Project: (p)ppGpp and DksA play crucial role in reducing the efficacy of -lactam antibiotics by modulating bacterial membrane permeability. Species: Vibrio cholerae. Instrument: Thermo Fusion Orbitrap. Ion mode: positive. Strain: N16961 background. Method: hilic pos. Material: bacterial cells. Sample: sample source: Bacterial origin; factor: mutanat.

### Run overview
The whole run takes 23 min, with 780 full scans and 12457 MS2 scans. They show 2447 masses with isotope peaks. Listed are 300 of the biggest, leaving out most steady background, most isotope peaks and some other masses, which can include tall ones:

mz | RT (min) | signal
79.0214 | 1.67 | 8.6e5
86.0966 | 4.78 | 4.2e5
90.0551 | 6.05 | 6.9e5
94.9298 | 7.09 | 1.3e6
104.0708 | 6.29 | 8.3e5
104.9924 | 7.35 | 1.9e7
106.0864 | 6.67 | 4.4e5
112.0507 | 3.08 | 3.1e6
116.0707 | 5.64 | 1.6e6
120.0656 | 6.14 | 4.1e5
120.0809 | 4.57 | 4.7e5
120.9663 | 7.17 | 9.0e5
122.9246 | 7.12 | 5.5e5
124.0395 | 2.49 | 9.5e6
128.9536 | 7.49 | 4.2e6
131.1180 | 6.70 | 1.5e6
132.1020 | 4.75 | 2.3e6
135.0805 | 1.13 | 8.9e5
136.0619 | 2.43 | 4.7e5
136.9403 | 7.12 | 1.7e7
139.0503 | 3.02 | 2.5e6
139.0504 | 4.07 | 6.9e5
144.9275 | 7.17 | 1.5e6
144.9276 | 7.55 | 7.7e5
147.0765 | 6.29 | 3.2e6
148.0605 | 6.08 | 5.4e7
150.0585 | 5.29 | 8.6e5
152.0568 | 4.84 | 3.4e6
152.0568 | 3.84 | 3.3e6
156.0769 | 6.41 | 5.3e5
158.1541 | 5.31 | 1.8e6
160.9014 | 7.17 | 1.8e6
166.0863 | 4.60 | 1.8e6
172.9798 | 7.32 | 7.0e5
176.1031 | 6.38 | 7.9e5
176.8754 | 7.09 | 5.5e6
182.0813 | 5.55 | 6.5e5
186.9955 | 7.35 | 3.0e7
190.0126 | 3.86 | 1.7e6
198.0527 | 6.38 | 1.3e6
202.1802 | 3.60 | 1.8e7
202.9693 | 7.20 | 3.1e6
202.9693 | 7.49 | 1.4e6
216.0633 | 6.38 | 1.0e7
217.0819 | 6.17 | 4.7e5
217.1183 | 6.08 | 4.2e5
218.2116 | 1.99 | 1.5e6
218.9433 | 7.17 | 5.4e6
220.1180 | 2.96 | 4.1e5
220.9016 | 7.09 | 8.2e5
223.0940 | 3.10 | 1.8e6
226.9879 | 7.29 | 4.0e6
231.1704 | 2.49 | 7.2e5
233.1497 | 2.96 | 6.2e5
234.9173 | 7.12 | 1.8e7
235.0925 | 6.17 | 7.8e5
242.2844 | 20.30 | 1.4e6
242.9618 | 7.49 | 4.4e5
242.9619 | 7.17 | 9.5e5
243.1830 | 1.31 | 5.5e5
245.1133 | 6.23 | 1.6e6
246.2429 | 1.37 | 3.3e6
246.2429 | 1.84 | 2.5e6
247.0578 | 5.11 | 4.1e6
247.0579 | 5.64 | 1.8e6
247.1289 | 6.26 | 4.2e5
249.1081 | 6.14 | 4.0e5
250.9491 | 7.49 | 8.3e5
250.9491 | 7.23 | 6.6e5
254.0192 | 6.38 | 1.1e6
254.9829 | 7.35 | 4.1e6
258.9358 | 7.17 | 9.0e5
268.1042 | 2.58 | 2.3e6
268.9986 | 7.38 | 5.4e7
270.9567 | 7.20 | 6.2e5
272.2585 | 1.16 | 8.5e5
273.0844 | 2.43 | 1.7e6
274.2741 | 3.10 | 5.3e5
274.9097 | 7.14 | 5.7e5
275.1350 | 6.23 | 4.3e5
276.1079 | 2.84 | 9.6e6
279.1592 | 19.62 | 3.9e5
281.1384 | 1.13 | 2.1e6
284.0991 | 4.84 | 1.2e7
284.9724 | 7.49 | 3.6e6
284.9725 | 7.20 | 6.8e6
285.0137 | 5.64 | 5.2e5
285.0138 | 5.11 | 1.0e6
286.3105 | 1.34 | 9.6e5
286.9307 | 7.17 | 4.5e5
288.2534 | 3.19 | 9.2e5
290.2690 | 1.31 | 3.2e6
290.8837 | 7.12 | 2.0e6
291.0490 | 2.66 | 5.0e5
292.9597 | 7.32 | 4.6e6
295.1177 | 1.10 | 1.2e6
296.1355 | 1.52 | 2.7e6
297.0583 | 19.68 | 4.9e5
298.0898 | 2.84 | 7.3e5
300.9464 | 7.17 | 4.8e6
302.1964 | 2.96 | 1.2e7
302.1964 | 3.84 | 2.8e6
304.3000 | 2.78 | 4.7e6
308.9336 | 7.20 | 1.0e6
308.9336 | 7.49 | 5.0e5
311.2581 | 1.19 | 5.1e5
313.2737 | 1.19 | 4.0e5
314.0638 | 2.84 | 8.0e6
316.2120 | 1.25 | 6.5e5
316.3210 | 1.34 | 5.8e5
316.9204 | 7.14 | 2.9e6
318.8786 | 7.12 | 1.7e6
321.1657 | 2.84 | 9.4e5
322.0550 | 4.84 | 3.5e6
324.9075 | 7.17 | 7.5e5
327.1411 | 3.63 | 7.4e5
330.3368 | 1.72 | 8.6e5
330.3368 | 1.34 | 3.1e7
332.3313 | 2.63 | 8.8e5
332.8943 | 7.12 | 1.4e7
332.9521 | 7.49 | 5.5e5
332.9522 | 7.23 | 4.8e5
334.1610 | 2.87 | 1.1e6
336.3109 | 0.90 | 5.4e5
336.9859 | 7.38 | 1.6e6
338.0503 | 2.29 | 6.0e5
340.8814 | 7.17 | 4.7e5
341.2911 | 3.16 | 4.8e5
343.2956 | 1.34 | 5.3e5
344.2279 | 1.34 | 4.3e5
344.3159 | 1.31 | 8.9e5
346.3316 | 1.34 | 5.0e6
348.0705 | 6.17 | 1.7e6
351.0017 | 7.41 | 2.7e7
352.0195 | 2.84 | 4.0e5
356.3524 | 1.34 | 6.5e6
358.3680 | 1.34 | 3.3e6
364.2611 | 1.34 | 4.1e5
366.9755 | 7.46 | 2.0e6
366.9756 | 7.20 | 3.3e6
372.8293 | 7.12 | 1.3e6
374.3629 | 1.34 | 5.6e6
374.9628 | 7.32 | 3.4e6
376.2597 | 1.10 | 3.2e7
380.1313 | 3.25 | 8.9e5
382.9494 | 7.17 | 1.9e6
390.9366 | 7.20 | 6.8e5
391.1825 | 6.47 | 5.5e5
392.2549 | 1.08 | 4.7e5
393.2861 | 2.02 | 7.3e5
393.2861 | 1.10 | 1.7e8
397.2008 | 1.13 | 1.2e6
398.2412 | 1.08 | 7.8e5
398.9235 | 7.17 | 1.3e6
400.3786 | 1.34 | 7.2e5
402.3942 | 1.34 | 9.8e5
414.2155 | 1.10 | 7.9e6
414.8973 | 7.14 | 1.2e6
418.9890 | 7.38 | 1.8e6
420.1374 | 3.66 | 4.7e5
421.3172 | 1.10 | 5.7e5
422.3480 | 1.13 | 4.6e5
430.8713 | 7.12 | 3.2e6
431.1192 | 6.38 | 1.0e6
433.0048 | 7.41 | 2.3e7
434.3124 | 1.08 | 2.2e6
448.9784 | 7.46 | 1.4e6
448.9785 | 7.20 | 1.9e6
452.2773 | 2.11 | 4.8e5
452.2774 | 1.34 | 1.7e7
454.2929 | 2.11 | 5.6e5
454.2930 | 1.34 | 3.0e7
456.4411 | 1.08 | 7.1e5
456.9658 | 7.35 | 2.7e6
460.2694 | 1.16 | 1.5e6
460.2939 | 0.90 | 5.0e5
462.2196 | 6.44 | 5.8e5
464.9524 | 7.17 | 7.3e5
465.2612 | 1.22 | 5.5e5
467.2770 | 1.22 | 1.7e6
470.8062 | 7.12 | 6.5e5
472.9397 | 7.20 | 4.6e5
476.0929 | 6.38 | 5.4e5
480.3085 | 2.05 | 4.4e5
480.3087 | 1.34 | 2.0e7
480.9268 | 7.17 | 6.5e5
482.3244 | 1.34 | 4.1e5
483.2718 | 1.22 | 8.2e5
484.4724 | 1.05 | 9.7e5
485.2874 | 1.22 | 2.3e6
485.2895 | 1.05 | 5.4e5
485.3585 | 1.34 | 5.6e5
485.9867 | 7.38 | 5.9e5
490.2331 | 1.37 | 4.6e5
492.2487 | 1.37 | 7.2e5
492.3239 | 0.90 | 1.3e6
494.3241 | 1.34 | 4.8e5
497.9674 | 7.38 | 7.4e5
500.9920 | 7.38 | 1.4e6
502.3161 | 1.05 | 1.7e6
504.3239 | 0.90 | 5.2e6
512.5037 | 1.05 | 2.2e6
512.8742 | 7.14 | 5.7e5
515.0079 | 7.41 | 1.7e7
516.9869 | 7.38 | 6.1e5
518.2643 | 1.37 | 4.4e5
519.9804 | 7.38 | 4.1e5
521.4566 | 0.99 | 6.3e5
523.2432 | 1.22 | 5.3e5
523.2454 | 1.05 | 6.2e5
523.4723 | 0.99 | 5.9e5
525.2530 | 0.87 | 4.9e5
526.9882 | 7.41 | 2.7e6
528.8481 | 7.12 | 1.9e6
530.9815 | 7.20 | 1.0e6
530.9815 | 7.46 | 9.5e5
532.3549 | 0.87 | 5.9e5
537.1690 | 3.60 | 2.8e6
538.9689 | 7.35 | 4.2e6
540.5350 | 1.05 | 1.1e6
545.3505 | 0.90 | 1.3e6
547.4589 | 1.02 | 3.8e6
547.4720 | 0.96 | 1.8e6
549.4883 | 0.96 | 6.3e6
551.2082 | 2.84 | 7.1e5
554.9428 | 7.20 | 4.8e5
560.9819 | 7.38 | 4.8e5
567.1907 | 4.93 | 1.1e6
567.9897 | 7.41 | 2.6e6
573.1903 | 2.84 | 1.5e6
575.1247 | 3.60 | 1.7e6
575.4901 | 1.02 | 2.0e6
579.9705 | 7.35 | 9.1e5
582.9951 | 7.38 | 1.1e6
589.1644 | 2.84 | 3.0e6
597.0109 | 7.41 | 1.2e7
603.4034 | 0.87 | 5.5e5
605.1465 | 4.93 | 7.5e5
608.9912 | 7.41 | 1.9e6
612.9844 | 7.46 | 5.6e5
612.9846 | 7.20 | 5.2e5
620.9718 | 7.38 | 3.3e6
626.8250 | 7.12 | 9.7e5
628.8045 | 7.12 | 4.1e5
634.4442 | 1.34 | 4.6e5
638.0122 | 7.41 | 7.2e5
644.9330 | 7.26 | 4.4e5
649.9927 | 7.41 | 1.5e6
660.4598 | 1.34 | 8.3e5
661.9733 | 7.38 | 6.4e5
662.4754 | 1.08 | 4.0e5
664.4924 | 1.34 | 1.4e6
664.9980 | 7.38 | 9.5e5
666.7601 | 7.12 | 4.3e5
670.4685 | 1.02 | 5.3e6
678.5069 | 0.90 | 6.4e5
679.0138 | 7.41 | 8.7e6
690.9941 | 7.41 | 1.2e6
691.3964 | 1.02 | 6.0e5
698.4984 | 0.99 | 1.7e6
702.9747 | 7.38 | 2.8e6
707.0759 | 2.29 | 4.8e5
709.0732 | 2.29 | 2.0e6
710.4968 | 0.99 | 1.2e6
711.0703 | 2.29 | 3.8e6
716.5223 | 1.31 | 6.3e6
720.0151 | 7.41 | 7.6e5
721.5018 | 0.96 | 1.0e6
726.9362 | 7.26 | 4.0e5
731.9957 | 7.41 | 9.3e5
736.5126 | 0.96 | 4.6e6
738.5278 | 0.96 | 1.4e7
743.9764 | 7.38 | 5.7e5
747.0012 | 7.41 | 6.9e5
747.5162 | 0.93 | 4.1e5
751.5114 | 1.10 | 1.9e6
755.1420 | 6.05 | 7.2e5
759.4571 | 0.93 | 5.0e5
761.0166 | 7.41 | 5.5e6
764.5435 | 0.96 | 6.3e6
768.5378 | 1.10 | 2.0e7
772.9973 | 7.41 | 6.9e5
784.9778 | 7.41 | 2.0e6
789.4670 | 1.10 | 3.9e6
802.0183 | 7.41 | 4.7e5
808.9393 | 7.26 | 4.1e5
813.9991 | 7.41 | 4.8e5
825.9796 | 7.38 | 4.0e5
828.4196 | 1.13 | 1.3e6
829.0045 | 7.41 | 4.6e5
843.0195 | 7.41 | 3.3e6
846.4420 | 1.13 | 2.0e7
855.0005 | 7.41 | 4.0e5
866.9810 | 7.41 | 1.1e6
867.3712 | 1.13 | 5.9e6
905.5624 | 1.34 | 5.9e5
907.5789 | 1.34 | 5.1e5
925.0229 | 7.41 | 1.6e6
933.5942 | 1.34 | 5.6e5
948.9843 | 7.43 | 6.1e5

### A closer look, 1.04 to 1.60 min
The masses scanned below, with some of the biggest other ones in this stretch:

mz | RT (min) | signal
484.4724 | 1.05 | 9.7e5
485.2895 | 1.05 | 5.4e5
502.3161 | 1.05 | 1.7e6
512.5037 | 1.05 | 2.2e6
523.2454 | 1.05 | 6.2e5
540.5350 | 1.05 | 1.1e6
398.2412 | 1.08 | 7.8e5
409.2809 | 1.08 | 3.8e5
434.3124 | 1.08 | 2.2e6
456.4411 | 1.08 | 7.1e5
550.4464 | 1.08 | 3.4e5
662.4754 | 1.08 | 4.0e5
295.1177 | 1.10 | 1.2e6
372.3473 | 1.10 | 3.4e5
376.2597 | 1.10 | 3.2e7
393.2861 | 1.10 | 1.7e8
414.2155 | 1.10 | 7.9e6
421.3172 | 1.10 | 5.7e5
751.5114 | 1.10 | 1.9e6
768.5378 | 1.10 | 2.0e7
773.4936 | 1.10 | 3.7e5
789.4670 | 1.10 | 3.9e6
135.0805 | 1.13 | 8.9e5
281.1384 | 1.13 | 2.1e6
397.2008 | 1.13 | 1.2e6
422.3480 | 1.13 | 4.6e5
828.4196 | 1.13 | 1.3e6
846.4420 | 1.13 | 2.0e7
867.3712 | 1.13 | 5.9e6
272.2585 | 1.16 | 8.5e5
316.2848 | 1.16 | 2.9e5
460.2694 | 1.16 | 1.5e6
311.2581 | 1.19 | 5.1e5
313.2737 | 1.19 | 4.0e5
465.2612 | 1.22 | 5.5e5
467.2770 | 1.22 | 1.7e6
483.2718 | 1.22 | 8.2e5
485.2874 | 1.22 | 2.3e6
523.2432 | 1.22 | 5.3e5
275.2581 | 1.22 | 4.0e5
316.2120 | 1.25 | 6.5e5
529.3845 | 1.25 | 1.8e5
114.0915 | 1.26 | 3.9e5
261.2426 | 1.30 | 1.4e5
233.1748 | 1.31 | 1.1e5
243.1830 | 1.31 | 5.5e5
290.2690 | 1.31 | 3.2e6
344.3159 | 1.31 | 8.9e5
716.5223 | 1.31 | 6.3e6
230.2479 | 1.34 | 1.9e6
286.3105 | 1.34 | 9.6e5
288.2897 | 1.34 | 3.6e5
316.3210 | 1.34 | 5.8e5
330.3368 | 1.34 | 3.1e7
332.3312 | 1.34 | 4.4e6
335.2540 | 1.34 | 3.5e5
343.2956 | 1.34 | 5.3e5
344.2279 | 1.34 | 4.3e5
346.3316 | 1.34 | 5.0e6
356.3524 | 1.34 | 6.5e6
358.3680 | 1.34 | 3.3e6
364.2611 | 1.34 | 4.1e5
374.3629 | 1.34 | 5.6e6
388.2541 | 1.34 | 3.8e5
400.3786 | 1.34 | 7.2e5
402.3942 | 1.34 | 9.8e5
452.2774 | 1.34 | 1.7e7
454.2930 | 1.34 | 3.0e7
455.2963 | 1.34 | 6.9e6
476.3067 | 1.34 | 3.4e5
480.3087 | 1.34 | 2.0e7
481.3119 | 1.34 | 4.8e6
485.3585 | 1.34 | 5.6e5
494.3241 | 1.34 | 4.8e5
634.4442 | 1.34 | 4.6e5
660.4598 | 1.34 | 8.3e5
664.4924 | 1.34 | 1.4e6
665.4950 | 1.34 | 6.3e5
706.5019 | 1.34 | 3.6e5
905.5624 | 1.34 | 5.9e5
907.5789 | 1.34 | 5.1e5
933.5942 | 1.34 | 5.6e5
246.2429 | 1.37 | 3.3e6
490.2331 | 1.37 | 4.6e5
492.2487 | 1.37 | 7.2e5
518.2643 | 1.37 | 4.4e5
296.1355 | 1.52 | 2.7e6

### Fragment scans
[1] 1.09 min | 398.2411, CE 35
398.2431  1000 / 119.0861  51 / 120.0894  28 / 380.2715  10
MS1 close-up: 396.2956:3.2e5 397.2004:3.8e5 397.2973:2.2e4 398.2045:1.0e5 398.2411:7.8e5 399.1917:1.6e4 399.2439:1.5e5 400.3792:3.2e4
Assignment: [M+Na]+ of C21H33N3O3, probably CC(C)(C)C(=O)Nc1cc(NC(=O)C(C)(C)C)cc(NC(=O)C(C)(C)C)c1. (p = 0.70). Likely class: Benzene and substituted derivatives. Another ion of the same compound would help confirm this.
Fragment ions:
398.2431 C21H33N3NaO3+ precursor
119.0861 C9H11+

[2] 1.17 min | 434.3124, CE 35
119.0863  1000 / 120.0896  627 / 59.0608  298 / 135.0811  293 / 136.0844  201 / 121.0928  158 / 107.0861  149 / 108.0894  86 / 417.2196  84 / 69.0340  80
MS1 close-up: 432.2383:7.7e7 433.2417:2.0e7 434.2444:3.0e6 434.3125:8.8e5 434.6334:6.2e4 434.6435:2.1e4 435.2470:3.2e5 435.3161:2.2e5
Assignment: Ion formula C23H40N5O3+; adduct and structure open. Another ion of the same compound would help confirm this. (p = 0.95).
Fragment ions:
135.0811 C9H11O+
119.0863 C9H11+
107.0861 C8H11+
69.0340 C4H5O+
59.0608 C2H7N2+

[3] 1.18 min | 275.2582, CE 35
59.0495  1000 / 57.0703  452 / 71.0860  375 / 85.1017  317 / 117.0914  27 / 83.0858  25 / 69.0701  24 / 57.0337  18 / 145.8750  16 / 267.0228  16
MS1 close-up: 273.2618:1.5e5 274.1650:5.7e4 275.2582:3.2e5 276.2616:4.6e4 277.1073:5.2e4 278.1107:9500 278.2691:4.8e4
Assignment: C16H35O3+; most likely C16H34O3 as [M+H]+. No structure assigned. (p = 0.99).
Possible structures for C16H34O3 [M+H]+ (probability):
1-(1-decoxypropan-2-yloxy)propan-2-ol, CCCCCCCCCCOCC(C)OCC(C)O, p=11%
CC(C)CCCC(C)CCOCC(C)OCC(C)O (in silico), p=8%
something else, p=81%
Fragment ions:
85.1017 C6H13+ (loss of C10H22O3)
71.0860 C5H11+
59.0495 C3H7O+
57.0703 C4H9+

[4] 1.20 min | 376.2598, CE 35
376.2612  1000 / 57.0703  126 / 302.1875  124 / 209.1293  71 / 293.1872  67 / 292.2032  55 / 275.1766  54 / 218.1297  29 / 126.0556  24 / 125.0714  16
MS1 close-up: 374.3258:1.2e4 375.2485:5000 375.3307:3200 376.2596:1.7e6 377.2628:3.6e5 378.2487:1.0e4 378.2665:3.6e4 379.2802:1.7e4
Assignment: Appears at about the same time as scan 1, and the two masses fit one molecule, C21H33N3O3, as [M+Na]+ there and [M+H]+ here. The ion is then C21H34N3O3+.
Fragment ions:
376.2612 C21H34N3O3+ precursor
302.1875 C17H24N3O2+ (loss of C4H10O)
293.1872 C16H25N2O3+ (loss of C5H9N)
292.2032 C16H26N3O2+ (loss of C5H8O)
275.1766 C16H23N2O2+ (loss of C5H11NO)
218.1297 C12H16N3O+ (loss of C9H18O2)
209.1293 C11H17N2O2+ (loss of C10H17NO)
126.0556 C6H8NO2+
125.0714 C6H9N2O+
57.0703 C4H9+

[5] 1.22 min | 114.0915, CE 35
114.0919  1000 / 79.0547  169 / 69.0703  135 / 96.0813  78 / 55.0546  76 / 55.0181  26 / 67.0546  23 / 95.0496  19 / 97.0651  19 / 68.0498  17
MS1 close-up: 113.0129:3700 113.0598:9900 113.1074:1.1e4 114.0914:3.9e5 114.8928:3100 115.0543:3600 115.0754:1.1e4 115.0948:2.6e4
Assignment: Ion formula C6H12NO+; adduct and structure open. (p = 1.00).
Fragment ions:
114.0919 C6H12NO+ precursor
97.0651 C6H9O+ (loss of NH3)
96.0813 C6H10N+ (loss of H2O)
79.0547 C6H7+ (loss of H2O + NH3)
69.0703 C5H9+ (loss of CH3NO)
68.0498 C4H6N+ (loss of C2H6O)
67.0546 C5H7+ (loss of CH5NO)
55.0546 C4H7+ (loss of C2H5NO)
55.0181 C3H3O+ (loss of C3H9N)

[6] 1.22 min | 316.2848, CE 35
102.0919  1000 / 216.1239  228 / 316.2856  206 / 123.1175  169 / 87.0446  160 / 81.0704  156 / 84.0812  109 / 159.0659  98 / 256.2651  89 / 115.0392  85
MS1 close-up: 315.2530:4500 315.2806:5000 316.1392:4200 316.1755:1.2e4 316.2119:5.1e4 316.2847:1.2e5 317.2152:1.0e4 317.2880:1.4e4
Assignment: Tentative composition C18H38NO3+. (p = 0.64).
Fragment ions:
316.2856 C18H38NO3+ precursor
256.2651 C16H34NO+ (loss of C2H4O2)
123.1175 C9H15+
115.0392 C5H7O3+
102.0919 C5H12NO+
87.0446 C4H7O2+
84.0812 C5H10N+
81.0704 C6H9+

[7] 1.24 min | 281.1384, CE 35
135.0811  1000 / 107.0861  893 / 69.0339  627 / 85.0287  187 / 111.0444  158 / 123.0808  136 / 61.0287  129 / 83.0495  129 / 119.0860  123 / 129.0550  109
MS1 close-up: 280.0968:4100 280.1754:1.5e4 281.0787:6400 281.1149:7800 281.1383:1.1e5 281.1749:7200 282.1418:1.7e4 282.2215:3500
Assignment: Ion formula C15H21O5+; adduct and structure open. (p = 1.00).
Possible structures for C15H22O6 [M+H-H2O]+ (probability):
Cc1ccc(C2OC(CO)C(O)C(C(O)CO)O2)cc1C, p=27%
Cc1ccc(C2OCC(O)C(C(O)C(O)CO)O2)cc1C, p=9%
Cc1ccc(C2OCC(O)C(C(O)C(O)CO)O2)c(C)c1, p=7%
something else, p=57%
Fragment ions:
135.0811 C9H11O+ (loss of C6H10O4)
129.0550 C6H9O3+ (loss of C9H12O2)
123.0808 C8H11O+ (loss of C7H10O4)
119.0860 C9H11+ (loss of C6H10O5)
111.0444 C6H7O2+ (loss of C9H14O3)
107.0861 C8H11+ (loss of C7H10O5)
85.0287 C4H5O2+ (loss of C11H16O3)
83.0495 C5H7O+ (loss of C10H14O4)
69.0339 C4H5O+
61.0287 C2H5O2+

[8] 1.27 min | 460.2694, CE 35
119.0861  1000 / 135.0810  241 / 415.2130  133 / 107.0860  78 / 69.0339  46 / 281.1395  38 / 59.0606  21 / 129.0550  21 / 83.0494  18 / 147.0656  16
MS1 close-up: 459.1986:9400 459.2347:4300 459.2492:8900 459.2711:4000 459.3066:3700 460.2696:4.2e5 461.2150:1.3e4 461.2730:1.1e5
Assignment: Formula only (level 4): ion C26H38NO6+; adduct uncertain.
Fragment ions:
415.2130 C24H31O6+ (loss of C2H7N)
135.0810 C9H11O+
119.0861 C9H11+
107.0860 C8H11+
69.0339 C4H5O+

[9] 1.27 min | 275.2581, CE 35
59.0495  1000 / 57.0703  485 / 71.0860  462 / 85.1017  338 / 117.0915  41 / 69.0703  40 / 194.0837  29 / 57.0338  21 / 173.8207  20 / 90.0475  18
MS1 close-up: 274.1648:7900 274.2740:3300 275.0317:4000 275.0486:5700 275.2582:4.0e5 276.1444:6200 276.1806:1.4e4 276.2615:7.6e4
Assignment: C16H35O3+; most likely C16H34O3 as [M+H]+. No structure assigned. (p = 0.99).
Possible structures for C16H34O3 [M+H]+ (probability):
1-(1-decoxypropan-2-yloxy)propan-2-ol, CCCCCCCCCCOCC(C)OCC(C)O, p=11%
CC(C)CCCC(C)CCOCC(C)OCC(C)O (in silico), p=8%
something else, p=81%
Fragment ions:
117.0915 C6H13O2+ (loss of C10H22O)
85.1017 C6H13+ (loss of C10H22O3)
71.0860 C5H11+
59.0495 C3H7O+
57.0703 C4H9+

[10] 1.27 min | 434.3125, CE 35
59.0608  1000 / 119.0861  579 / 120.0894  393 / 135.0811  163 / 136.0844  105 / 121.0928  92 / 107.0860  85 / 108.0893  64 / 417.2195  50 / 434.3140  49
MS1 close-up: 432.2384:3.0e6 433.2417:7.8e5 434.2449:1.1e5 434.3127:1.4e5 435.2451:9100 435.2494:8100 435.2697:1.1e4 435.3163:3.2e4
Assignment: Ion formula C23H40N5O3+; adduct and structure open. Another ion of the same compound would help confirm this. (p = 0.92).
Fragment ions:
434.3140 C23H40N5O3+ precursor
135.0811 C9H11O+
119.0861 C9H11+
107.0860 C8H11+
59.0608 C2H7N2+

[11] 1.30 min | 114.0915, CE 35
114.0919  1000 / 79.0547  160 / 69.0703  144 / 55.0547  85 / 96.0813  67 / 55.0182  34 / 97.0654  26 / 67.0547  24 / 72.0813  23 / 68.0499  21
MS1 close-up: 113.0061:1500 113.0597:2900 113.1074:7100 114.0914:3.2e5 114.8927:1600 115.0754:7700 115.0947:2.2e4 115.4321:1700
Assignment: Ion formula C6H12NO+; adduct and structure open. (p = 1.00).
Fragment ions:
114.0919 C6H12NO+ precursor
97.0654 C6H9O+ (loss of NH3)
96.0813 C6H10N+ (loss of H2O)
79.0547 C6H7+ (loss of H2O + NH3)
72.0813 C4H10N+ (loss of C2H2O)
69.0703 C5H9+ (loss of CH3NO)
68.0499 C4H6N+ (loss of C2H6O)
67.0547 C5H7+ (loss of CH5NO)
55.0547 C4H7+ (loss of C2H5NO)
55.0182 C3H3O+ (loss of C3H9N)

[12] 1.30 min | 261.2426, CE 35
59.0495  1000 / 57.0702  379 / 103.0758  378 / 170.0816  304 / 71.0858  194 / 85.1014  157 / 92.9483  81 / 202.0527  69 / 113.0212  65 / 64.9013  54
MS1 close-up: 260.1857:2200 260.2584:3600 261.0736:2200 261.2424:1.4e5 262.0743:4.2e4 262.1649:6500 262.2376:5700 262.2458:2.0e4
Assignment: C15H33O3+; most likely C15H32O3 as [M+H]+. No structure assigned. (p = 0.94). Likely class: Organooxygen compounds.
Possible structures for C15H32O3 [M+H]+ (probability):
1-[2-(2-methoxyethoxy)ethoxy]decane, CCCCCCCCCCOCCOCCOC, p=45%
something else, p=55%
Fragment ions:
103.0758 C5H11O2+ (loss of C10H22O)
85.1014 C6H13+ (loss of C9H20O3)
71.0858 C5H11+ (loss of C10H22O3)
59.0495 C3H7O+
57.0702 C4H9+

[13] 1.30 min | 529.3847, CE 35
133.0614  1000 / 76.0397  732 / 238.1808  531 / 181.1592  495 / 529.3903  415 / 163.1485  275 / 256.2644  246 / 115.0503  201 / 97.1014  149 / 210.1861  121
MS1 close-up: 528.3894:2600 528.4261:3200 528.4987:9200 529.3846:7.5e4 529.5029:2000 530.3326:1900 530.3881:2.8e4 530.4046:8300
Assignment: C28H53N2O7+; most likely C28H52N2O7 as [M+H]+. No structure assigned. (p = 0.92).
Fragment ions:
529.3903 C28H53N2O7+ precursor
256.2644 C16H34NO+
238.1808 C14H24NO2+
210.1861 C13H24NO+
181.1592 C12H21O+
163.1485 C12H19+
133.0614 C4H9N2O3+
115.0503 C4H7N2O2+
97.1014 C7H13+
76.0397 C2H6NO2+

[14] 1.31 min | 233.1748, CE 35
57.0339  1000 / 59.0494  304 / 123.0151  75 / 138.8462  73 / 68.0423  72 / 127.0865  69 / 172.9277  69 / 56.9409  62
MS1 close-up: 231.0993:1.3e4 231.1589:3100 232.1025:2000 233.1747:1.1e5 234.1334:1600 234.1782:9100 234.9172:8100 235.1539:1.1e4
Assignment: Ion formula C12H25O4+; adduct and structure open. (p = 0.91).
Fragment ions:
59.0494 C3H7O+ (loss of C9H18O3)
57.0339 C3H5O+ (loss of C9H20O3)

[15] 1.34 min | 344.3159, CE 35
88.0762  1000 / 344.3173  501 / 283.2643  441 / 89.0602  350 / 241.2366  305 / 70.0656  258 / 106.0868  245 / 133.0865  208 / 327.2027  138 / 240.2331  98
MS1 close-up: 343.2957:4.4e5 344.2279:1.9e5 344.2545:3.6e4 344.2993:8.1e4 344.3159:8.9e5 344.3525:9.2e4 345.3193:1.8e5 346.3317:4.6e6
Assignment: C20H42NO3+; most likely C20H41NO3 as [M+H]+. No structure assigned. (p = 0.95). Likely class: Fatty Acyls.
Possible structures for C20H41NO3 [M+H]+ (probability):
N,N-bis(2-hydroxyethyl)hexadecanamide, CCCCCCCCCCCCCCCC(=O)N(CCO)CCO, p=21%
2-(2-hydroxyethylamino)ethyl hexadecanoate, CCCCCCCCCCCCCCCC(=O)OCCNCCO (in silico), p=4%
something else, p=75%
Fragment ions:
344.3173 C20H42NO3+ precursor
283.2643 C18H35O2+ (loss of C2H7NO)
240.2331 C15H30NO+ (loss of C5H12O2)
106.0868 C4H12NO2+
88.0762 C4H10NO+
70.0656 C4H8N+

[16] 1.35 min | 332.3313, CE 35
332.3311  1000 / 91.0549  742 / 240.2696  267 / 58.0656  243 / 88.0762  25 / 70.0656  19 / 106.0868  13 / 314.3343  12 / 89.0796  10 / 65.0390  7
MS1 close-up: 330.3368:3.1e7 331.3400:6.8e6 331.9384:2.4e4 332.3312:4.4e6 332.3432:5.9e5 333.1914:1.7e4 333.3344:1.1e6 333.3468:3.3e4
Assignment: Ion formula C23H42N+; adduct and structure open. (p = 1.00).
Fragment ions:
332.3311 C23H42N+ precursor
240.2696 C16H34N+ (loss of C7H8)
91.0549 C7H7+
58.0656 C3H8N+

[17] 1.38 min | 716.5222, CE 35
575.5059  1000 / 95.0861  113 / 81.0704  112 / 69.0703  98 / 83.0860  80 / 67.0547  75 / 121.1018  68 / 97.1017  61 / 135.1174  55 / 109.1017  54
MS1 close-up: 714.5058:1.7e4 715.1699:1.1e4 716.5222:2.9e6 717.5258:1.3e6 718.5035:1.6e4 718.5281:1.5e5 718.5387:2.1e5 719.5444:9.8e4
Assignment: Lipid: PE 34:2 (C39H74NO8P, [M+H]+). Only the total of carbons and double bonds is known.
Fragment ions:
575.5059 C37H67O4+ (loss of C2H8NO4P)
135.1174 C10H15+
121.1018 C9H13+
109.1017 C8H13+
97.1017 C7H13+
95.0861 C7H11+
83.0860 C6H11+
81.0704 C6H9+
69.0703 C5H9+
67.0547 C5H7+

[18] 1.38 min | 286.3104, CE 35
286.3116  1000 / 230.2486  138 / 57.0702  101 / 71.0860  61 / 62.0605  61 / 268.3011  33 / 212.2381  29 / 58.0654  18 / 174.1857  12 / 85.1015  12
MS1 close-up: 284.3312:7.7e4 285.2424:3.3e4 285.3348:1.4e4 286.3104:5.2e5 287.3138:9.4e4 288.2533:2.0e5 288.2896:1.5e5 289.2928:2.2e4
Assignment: C18H40NO+; most likely C18H39NO as [M+H]+. No structure assigned. (p = 0.90). Likely class: Organonitrogen compounds.
Fragment ions:
286.3116 C18H40NO+ precursor
268.3011 C18H38N+ (loss of H2O)
230.2486 C14H32NO+ (loss of C4H8)
212.2381 C14H30N+ (loss of C4H10O)
174.1857 C10H24NO+ (loss of C8H16)
85.1015 C6H13+
71.0860 C5H11+
62.0605 C2H8NO+
58.0654 C3H8N+
57.0702 C4H9+

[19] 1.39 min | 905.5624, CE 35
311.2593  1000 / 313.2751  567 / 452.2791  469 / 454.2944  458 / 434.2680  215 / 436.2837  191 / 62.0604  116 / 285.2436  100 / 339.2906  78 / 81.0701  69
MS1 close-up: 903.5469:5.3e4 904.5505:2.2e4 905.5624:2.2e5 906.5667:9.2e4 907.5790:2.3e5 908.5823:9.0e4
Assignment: Not annotated.

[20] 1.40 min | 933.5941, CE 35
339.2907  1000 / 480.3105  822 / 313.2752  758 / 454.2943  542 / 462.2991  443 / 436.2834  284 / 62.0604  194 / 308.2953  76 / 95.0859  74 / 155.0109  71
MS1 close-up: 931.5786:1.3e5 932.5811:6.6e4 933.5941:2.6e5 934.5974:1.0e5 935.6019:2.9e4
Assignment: Not annotated.

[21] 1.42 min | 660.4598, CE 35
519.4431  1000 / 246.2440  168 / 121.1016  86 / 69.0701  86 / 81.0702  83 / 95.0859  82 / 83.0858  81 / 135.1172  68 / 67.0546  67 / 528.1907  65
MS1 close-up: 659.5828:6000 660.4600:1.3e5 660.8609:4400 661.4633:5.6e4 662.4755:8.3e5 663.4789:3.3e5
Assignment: Level 3: PE 30:2 | C35H66NO8P | [M+H]+.
Fragment ions:
519.4431 C33H59O4+ (loss of C2H8NO4P)
246.2440 C14H32NO2+
135.1172 C10H15+
121.1016 C9H13+
95.0859 C7H11+
83.0858 C6H11+
81.0702 C6H9+
69.0701 C5H9+
67.0546 C5H7+

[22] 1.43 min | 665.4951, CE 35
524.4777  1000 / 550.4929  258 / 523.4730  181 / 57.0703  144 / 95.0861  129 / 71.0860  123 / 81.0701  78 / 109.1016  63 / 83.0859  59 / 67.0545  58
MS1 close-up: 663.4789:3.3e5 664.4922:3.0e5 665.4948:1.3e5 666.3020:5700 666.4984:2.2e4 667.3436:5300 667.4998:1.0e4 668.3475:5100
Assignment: Ion formula C35H71NO8P+; adduct and structure open. The selected precursor is its M+1 isotope peak.

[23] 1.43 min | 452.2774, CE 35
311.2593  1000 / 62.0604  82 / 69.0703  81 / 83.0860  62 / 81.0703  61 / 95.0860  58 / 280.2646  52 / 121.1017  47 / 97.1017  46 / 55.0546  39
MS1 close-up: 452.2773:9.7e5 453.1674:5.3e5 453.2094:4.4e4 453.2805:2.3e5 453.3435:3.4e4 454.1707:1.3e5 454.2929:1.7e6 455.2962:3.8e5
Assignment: lysophosphatidylethanolamine; LPE 16:1; C21H42NO7P; [M+H]+.
Fragment ions:
311.2593 C19H35O3+ (loss of C2H8NO4P)
280.2646 C18H34NO+ (loss of C3H9O6P)
121.1017 C9H13+
97.1017 C7H13+
95.0860 C7H11+
83.0860 C6H11+
81.0703 C6H9+
69.0703 C5H9+
62.0604 C2H8NO+

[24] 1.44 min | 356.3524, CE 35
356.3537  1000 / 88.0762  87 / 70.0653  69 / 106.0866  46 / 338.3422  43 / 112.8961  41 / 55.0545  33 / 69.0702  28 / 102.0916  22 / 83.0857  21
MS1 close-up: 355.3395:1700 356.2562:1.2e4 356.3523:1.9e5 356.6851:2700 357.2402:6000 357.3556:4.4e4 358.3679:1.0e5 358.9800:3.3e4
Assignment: [M+H]+ of C22H45NO2; a weak lead is n-oleyldiethanolamine, CCCCCCCCC=CCCCCCCCCN(CCO)CCO or something close to it. (p = 0.70).
Fragment ions:
356.3537 C22H46NO2+ precursor
338.3422 C22H44NO+ (loss of H2O)
106.0866 C4H12NO2+
102.0916 C5H12NO+
88.0762 C4H10NO+
83.0857 C6H11+
70.0653 C4H8N+
69.0702 C5H9+
55.0545 C4H7+

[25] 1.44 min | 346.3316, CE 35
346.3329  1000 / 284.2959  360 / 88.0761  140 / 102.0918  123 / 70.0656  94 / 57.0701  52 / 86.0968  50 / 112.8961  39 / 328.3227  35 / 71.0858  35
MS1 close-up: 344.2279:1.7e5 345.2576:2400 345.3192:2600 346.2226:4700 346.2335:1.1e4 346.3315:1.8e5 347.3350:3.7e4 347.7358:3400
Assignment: [M+H]+ of C20H43NO3; a weak lead is 2-[2-(2-hydroxyethoxy)ethyl-tetradecylamino]ethanol, CCCCCCCCCCCCCCN(CCO)CCOCCO or something close to it. (p = 0.52).
Fragment ions:
346.3329 C20H44NO3+ precursor
328.3227 C20H42NO2+ (loss of H2O)
284.2959 C18H38NO+ (loss of C2H6O2)
102.0918 C5H12NO+
88.0761 C4H10NO+
86.0968 C5H12N+
71.0858 C5H11+
70.0656 C4H8N+
57.0701 C4H9+

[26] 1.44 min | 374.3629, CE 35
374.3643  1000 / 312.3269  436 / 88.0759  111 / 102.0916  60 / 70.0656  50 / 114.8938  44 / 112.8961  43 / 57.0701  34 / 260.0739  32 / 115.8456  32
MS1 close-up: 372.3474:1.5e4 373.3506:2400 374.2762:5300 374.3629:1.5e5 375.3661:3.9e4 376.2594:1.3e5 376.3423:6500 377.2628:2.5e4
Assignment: Ion formula C22H48NO3+; adduct and structure open. Another ion of the same compound would help confirm this. (p = 0.94).
Fragment ions:
374.3643 C22H48NO3+ precursor
312.3269 C20H42NO+ (loss of C2H6O2)
102.0916 C5H12NO+
88.0759 C4H10NO+
70.0656 C4H8N+
57.0701 C4H9+

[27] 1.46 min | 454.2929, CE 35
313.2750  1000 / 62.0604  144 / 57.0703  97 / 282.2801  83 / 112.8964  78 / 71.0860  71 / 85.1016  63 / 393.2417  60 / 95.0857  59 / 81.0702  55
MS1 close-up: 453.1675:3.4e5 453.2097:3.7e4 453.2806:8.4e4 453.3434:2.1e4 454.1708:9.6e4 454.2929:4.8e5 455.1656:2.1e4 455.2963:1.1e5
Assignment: LPE 16:0, C21H44NO7P, [M+H]+; lysophosphatidylethanolamine by its class-specific fragments.
Fragment ions:
393.2417 C19H38O6P+ (loss of C2H7NO)
313.2750 C19H37O3+ (loss of C2H8NO4P)
282.2801 C18H36NO+ (loss of C3H9O6P)
95.0857 C7H11+
85.1016 C6H13+
81.0702 C6H9+
71.0860 C5H11+
62.0604 C2H8NO+
57.0703 C4H9+

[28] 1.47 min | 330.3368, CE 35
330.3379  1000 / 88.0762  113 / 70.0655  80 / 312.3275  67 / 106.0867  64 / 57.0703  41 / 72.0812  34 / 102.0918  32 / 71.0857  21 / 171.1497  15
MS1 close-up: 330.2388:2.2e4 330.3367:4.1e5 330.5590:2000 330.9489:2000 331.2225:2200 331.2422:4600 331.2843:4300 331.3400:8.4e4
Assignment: Ion formula C20H44NO2+; adduct and structure open. (p = 1.00).
Fragment ions:
330.3379 C20H44NO2+ precursor
312.3275 C20H42NO+ (loss of H2O)
71.0857 C5H11+
57.0703 C4H9+

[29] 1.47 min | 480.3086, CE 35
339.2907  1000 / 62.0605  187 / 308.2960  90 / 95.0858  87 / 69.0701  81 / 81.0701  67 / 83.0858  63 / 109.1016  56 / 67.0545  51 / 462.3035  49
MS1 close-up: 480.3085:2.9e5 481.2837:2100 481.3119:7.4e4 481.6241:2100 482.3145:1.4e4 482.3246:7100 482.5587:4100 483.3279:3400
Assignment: Lipid: LPE 18:1 (C23H46NO7P, [M+H]+).
Fragment ions:
339.2907 C21H39O3+ (loss of C2H8NO4P)
308.2960 C20H38NO+ (loss of C3H9O6P)
109.1016 C8H13+
95.0858 C7H11+
83.0858 C6H11+
81.0701 C6H9+
69.0701 C5H9+
67.0545 C5H7+
62.0605 C2H8NO+

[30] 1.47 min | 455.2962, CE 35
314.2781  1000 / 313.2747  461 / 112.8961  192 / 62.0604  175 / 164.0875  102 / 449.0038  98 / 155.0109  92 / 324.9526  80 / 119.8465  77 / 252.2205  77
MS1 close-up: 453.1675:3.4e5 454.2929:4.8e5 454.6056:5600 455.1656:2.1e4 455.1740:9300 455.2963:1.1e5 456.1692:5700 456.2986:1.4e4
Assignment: Ion formula C21H45NO7P+; adduct and structure open. The selected precursor is its M+1 isotope peak.

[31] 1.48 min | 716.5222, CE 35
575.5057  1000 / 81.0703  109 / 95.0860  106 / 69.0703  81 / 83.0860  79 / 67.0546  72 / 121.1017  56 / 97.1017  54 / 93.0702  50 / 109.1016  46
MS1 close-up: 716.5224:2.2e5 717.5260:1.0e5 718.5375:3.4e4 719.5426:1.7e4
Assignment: [M+H]+ of PE 34:2, C39H74NO8P (rule-based lipid annotation).
Fragment ions:
575.5057 C37H67O4+ (loss of C2H8NO4P)
121.1017 C9H13+
109.1016 C8H13+
97.1017 C7H13+
95.0860 C7H11+
93.0702 C7H9+
83.0860 C6H11+
81.0703 C6H9+
69.0703 C5H9+
67.0546 C5H7+

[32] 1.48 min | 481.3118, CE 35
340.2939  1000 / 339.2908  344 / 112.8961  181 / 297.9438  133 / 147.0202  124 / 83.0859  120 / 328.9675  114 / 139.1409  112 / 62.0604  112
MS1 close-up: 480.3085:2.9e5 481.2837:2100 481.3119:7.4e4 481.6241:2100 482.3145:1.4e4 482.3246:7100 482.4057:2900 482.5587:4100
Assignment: Ion formula C23H47NO7P+; adduct and structure open. The selected precursor is its M+1 isotope peak.

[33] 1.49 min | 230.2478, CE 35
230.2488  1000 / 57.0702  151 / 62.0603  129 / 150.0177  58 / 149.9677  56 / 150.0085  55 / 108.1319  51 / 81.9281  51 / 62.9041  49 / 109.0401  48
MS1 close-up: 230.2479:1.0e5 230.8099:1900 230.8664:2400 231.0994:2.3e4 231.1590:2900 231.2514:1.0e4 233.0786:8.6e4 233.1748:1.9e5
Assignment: Elutes with scan 18, which has this ion among its fragments, so it may be a piece broken off in the ion source. Going by this scan only: Tentative composition C14H32NO+.

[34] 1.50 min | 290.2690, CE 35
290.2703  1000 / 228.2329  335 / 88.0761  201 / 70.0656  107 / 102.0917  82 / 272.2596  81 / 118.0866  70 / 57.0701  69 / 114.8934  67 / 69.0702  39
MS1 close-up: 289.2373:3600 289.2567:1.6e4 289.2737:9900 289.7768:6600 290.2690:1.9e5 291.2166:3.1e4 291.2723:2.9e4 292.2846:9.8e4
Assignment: [M+H]+ of C16H35NO3; a weak lead is 2-[decyl-[2-(2-hydroxyethoxy)ethyl]amino]ethanol, CCCCCCCCCCN(CCO)CCOCCO or something close to it. (p = 0.65).
Fragment ions:
290.2703 C16H36NO3+ precursor
272.2596 C16H34NO2+ (loss of H2O)
228.2329 C14H30NO+ (loss of C2H6O2)
118.0866 C5H12NO2+ (loss of C11H24O)
102.0917 C5H12NO+ (loss of C11H24O2)
88.0761 C4H10NO+
70.0656 C4H8N+
69.0702 C5H9+
57.0701 C4H9+

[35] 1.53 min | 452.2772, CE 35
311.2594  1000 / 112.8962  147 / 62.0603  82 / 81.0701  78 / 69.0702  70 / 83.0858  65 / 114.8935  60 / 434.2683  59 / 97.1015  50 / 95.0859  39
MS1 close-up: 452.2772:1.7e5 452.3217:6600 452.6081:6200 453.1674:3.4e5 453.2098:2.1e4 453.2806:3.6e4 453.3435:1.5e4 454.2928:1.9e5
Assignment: [M+H]+ of LPE 16:1, C21H42NO7P (rule-based lipid annotation). The chain is known only by its carbons and double bonds.
Fragment ions:
434.2683 C21H41NO6P+ (loss of H2O)
311.2594 C19H35O3+ (loss of C2H8NO4P)
97.1015 C7H13+
83.0858 C6H11+
81.0701 C6H9+
69.0702 C5H9+
62.0603 C2H8NO+

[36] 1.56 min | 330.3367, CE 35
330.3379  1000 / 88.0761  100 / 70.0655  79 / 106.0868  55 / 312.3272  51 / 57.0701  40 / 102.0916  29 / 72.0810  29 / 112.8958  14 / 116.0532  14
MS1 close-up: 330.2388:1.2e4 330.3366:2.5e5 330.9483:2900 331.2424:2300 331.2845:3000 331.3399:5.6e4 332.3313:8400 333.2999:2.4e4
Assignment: Ion formula C20H44NO2+; adduct and structure open. (p = 1.00).
Fragment ions:
330.3379 C20H44NO2+ precursor
312.3272 C20H42NO+ (loss of H2O)
57.0701 C4H9+

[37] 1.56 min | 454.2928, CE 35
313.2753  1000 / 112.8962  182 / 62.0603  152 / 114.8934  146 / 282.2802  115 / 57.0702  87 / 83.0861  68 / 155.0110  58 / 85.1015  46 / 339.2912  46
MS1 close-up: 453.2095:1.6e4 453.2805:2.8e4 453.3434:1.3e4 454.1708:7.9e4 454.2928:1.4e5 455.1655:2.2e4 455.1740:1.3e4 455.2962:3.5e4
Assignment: lysophosphatidylethanolamine; LPE 16:0; C21H44NO7P; [M+H]+. Branching and the place of the chain on the backbone are not determined.
Fragment ions:
313.2753 C19H37O3+ (loss of C2H8NO4P)
282.2802 C18H36NO+ (loss of C3H9O6P)
155.0110 C3H8O5P+
85.1015 C6H13+
83.0861 C6H11+
62.0603 C2H8NO+
57.0702 C4H9+

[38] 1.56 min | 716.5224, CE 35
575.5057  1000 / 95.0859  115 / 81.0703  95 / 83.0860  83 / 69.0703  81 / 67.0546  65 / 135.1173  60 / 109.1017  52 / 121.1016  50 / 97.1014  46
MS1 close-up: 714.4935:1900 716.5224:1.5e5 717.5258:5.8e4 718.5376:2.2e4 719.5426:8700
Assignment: phosphatidylethanolamine; PE 34:2; C39H74NO8P; [M+H]+.
Fragment ions:
575.5057 C37H67O4+ (loss of C2H8NO4P)
135.1173 C10H15+
121.1016 C9H13+
109.1017 C8H13+
97.1014 C7H13+
95.0859 C7H11+
83.0860 C6H11+
81.0703 C6H9+
69.0703 C5H9+
67.0546 C5H7+

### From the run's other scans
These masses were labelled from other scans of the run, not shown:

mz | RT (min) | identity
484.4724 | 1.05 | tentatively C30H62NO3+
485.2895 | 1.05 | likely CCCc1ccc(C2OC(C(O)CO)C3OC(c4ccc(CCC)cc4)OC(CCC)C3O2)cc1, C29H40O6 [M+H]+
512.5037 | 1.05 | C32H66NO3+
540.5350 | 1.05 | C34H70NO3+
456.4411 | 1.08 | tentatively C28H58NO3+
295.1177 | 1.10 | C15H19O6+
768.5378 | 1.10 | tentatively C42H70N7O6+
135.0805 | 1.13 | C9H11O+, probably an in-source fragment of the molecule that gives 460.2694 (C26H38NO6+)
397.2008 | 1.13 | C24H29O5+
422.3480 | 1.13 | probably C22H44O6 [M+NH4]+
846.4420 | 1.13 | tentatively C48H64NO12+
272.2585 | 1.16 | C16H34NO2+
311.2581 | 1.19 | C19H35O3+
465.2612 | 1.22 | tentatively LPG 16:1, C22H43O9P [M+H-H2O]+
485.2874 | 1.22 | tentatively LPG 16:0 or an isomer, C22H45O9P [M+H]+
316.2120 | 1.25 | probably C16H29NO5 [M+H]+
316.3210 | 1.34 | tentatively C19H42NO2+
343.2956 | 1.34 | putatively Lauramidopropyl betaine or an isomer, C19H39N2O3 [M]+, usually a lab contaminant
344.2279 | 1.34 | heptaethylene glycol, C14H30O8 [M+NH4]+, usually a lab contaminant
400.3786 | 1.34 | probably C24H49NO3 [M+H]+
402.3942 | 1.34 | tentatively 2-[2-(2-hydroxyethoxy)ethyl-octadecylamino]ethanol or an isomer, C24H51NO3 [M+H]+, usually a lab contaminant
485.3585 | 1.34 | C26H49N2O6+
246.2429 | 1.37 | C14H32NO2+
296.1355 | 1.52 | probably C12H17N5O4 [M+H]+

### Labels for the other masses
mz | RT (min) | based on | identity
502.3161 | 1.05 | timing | probably [M+NH4]+ of the molecule that gives 485.2895 (C29H40O6)
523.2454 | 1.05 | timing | probably [M+K]+ of the molecule that gives 485.2895 (C29H40O6)
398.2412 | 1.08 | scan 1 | likely CC(C)(C)C(=O)Nc1cc(NC(=O)C(C)(C)C)cc(NC(=O)C(C)(C)C)c1, C21H33N3O3 [M+Na]+, usually a lab contaminant
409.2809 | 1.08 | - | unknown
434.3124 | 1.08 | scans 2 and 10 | probably C23H40N5O3+
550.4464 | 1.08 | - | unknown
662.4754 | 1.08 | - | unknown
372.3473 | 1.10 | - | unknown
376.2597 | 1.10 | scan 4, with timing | probably [M+H]+ of the molecule that gives 398.2412 (C21H33N3O3), usually a lab contaminant
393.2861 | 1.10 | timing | probably [M+NH4]+ of the molecule that gives 398.2412 (C21H33N3O3), usually a lab contaminant
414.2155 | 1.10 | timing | probably [M+K]+ of the molecule that gives 398.2412 (C21H33N3O3), usually a lab contaminant
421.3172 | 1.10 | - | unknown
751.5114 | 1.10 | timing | probably [2M+H]+ of the molecule that gives 398.2412 (C21H33N3O3), usually a lab contaminant
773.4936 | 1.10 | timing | probably [2M+Na]+ of the molecule that gives 398.2412 (C21H33N3O3), usually a lab contaminant
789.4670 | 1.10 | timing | probably [2M+K]+ of the molecule that gives 398.2412 (C21H33N3O3), usually a lab contaminant
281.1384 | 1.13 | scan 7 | C15H21O5+
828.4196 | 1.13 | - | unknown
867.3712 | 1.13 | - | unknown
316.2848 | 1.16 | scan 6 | tentatively C18H38NO3+
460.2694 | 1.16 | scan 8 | C26H38NO6+
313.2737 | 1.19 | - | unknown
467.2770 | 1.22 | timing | probably [M+H-H2O]+ of the molecule that gives 485.2874 (tentatively LPG 16:0 or an isomer)
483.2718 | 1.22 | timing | probably [M+H]+ of the molecule that gives 465.2612 (tentatively LPG 16:1)
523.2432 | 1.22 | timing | probably [M+K]+ of the molecule that gives 485.2874 (tentatively LPG 16:0 or an isomer)
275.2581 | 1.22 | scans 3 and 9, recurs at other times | probably C16H34O3 [M+H]+ (perhaps background, or a peak's tail)
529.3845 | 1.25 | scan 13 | probably C28H52N2O7 [M+H]+
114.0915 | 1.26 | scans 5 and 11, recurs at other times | C6H12NO+ (perhaps background, or a peak's tail)
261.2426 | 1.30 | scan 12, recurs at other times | probably C15H32O3 [M+H]+ (perhaps background, or a peak's tail)
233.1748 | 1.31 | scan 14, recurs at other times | C12H25O4+ (perhaps background, or a peak's tail)
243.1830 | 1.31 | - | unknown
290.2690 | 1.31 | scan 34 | tentatively 2-[decyl-[2-(2-hydroxyethoxy)ethyl]amino]ethanol or an isomer, C16H35NO3 [M+H]+, usually a lab contaminant
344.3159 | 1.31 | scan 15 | probably C20H41NO3 [M+H]+
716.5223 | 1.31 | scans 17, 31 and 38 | PE 34:2, C39H74NO8P [M+H]+
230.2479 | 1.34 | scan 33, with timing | C14H32NO+, probably an in-source fragment of the molecule that gives 286.3105 (C18H39NO), in a PEG-type series, so probably a contaminant
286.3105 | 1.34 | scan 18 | probably C18H39NO [M+H]+, in a PEG-type series, so probably a contaminant
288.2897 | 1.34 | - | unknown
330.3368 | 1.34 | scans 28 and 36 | C20H44NO2+, in a PEG-type series, so probably a contaminant
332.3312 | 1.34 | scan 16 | C23H42N+
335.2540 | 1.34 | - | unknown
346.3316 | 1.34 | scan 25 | tentatively 2-[2-(2-hydroxyethoxy)ethyl-tetradecylamino]ethanol or an isomer, C20H43NO3 [M+H]+, usually a lab contaminant
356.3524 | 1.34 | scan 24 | tentatively n-oleyldiethanolamine or an isomer, C22H45NO2 [M+H]+, usually a lab contaminant
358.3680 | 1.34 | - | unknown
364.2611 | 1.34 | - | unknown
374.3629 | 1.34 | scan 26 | probably C22H48NO3+, in a PEG-type series, so probably a contaminant
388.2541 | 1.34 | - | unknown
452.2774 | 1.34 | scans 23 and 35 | LPE 16:1, C21H42NO7P [M+H]+
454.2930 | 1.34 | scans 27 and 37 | LPE 16:0, C21H44NO7P [M+H]+
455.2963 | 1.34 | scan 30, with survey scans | probably an isotope peak of 454.2930
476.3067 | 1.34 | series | likely a PEG-type polymer or detergent, one of a series 44.026 Da apart in neutral mass
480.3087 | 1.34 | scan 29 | LPE 18:1, C23H46NO7P [M+H]+
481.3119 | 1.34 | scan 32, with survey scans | probably an isotope peak of 480.3087
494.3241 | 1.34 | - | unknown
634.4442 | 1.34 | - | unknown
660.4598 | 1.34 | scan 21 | PE 30:2, C35H66NO8P [M+H]+
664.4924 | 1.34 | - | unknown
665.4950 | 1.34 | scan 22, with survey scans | probably an isotope peak of 664.4924
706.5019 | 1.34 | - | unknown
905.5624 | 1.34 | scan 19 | unknown
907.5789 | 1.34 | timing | probably [2M+H]+ of the molecule that gives 454.2930 (LPE 16:0)
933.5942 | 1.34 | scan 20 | unknown
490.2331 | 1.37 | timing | probably [M+K]+ of the molecule that gives 452.2774 (LPE 16:1)
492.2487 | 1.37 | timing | probably [M+K]+ of the molecule that gives 454.2930 (LPE 16:0)
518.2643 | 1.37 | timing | probably [M+K]+ of the molecule that gives 480.3087 (LPE 18:1)

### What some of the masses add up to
- At 1.05 min, 3 masses probably come from one molecule, likely CCCc1ccc(C2OC(C(O)CO)C3OC(c4ccc(CCC)cc4)OC(CCC)C3O2)cc1 (C29H40O6): 485.2895 [M+H]+, 502.3161 [M+NH4]+ and 523.2454 [M+K]+.
- At 1.08 min, 7 masses probably come from one molecule, likely CC(C)(C)C(=O)Nc1cc(NC(=O)C(C)(C)C)cc(NC(=O)C(C)(C)C)c1 (C21H33N3O3), usually a lab contaminant: 398.2412 [M+Na]+, 376.2597 [M+H]+, 393.2861 [M+NH4]+, 414.2155 [M+K]+, 751.5114 [2M+H]+, 773.4936 [2M+Na]+ and 789.4670 [2M+K]+.
- At 1.22 min, 3 masses probably come from one molecule, tentatively LPG 16:0 or an isomer (C22H45O9P): 485.2874 [M+H]+, 523.2432 [M+K]+ and 467.2770 [M+H-H2O]+.
- At 1.22 min, 2 masses probably come from one molecule, tentatively LPG 16:1 (C22H43O9P): 465.2612 [M+H-H2O]+ and 483.2718 [M+H]+.
- At 1.34 min, 3 masses probably come from one molecule, LPE 16:0 (C21H44NO7P): 454.2930 [M+H]+, 492.2487 [M+K]+ and 907.5789 [2M+H]+.
- At 1.34 min, 2 masses probably come from one molecule, LPE 18:1 (C23H46NO7P): 480.3087 [M+H]+ and 518.2643 [M+K]+.
- At 1.34 min, 2 masses probably come from one molecule, LPE 16:1 (C21H42NO7P): 452.2774 [M+H]+ and 490.2331 [M+K]+.
- At 1.34 min, 2 masses probably come from one molecule, C18H39NO, in a PEG-type series, so probably a contaminant: 286.3105 [M+H]+ and 230.2479 fragment.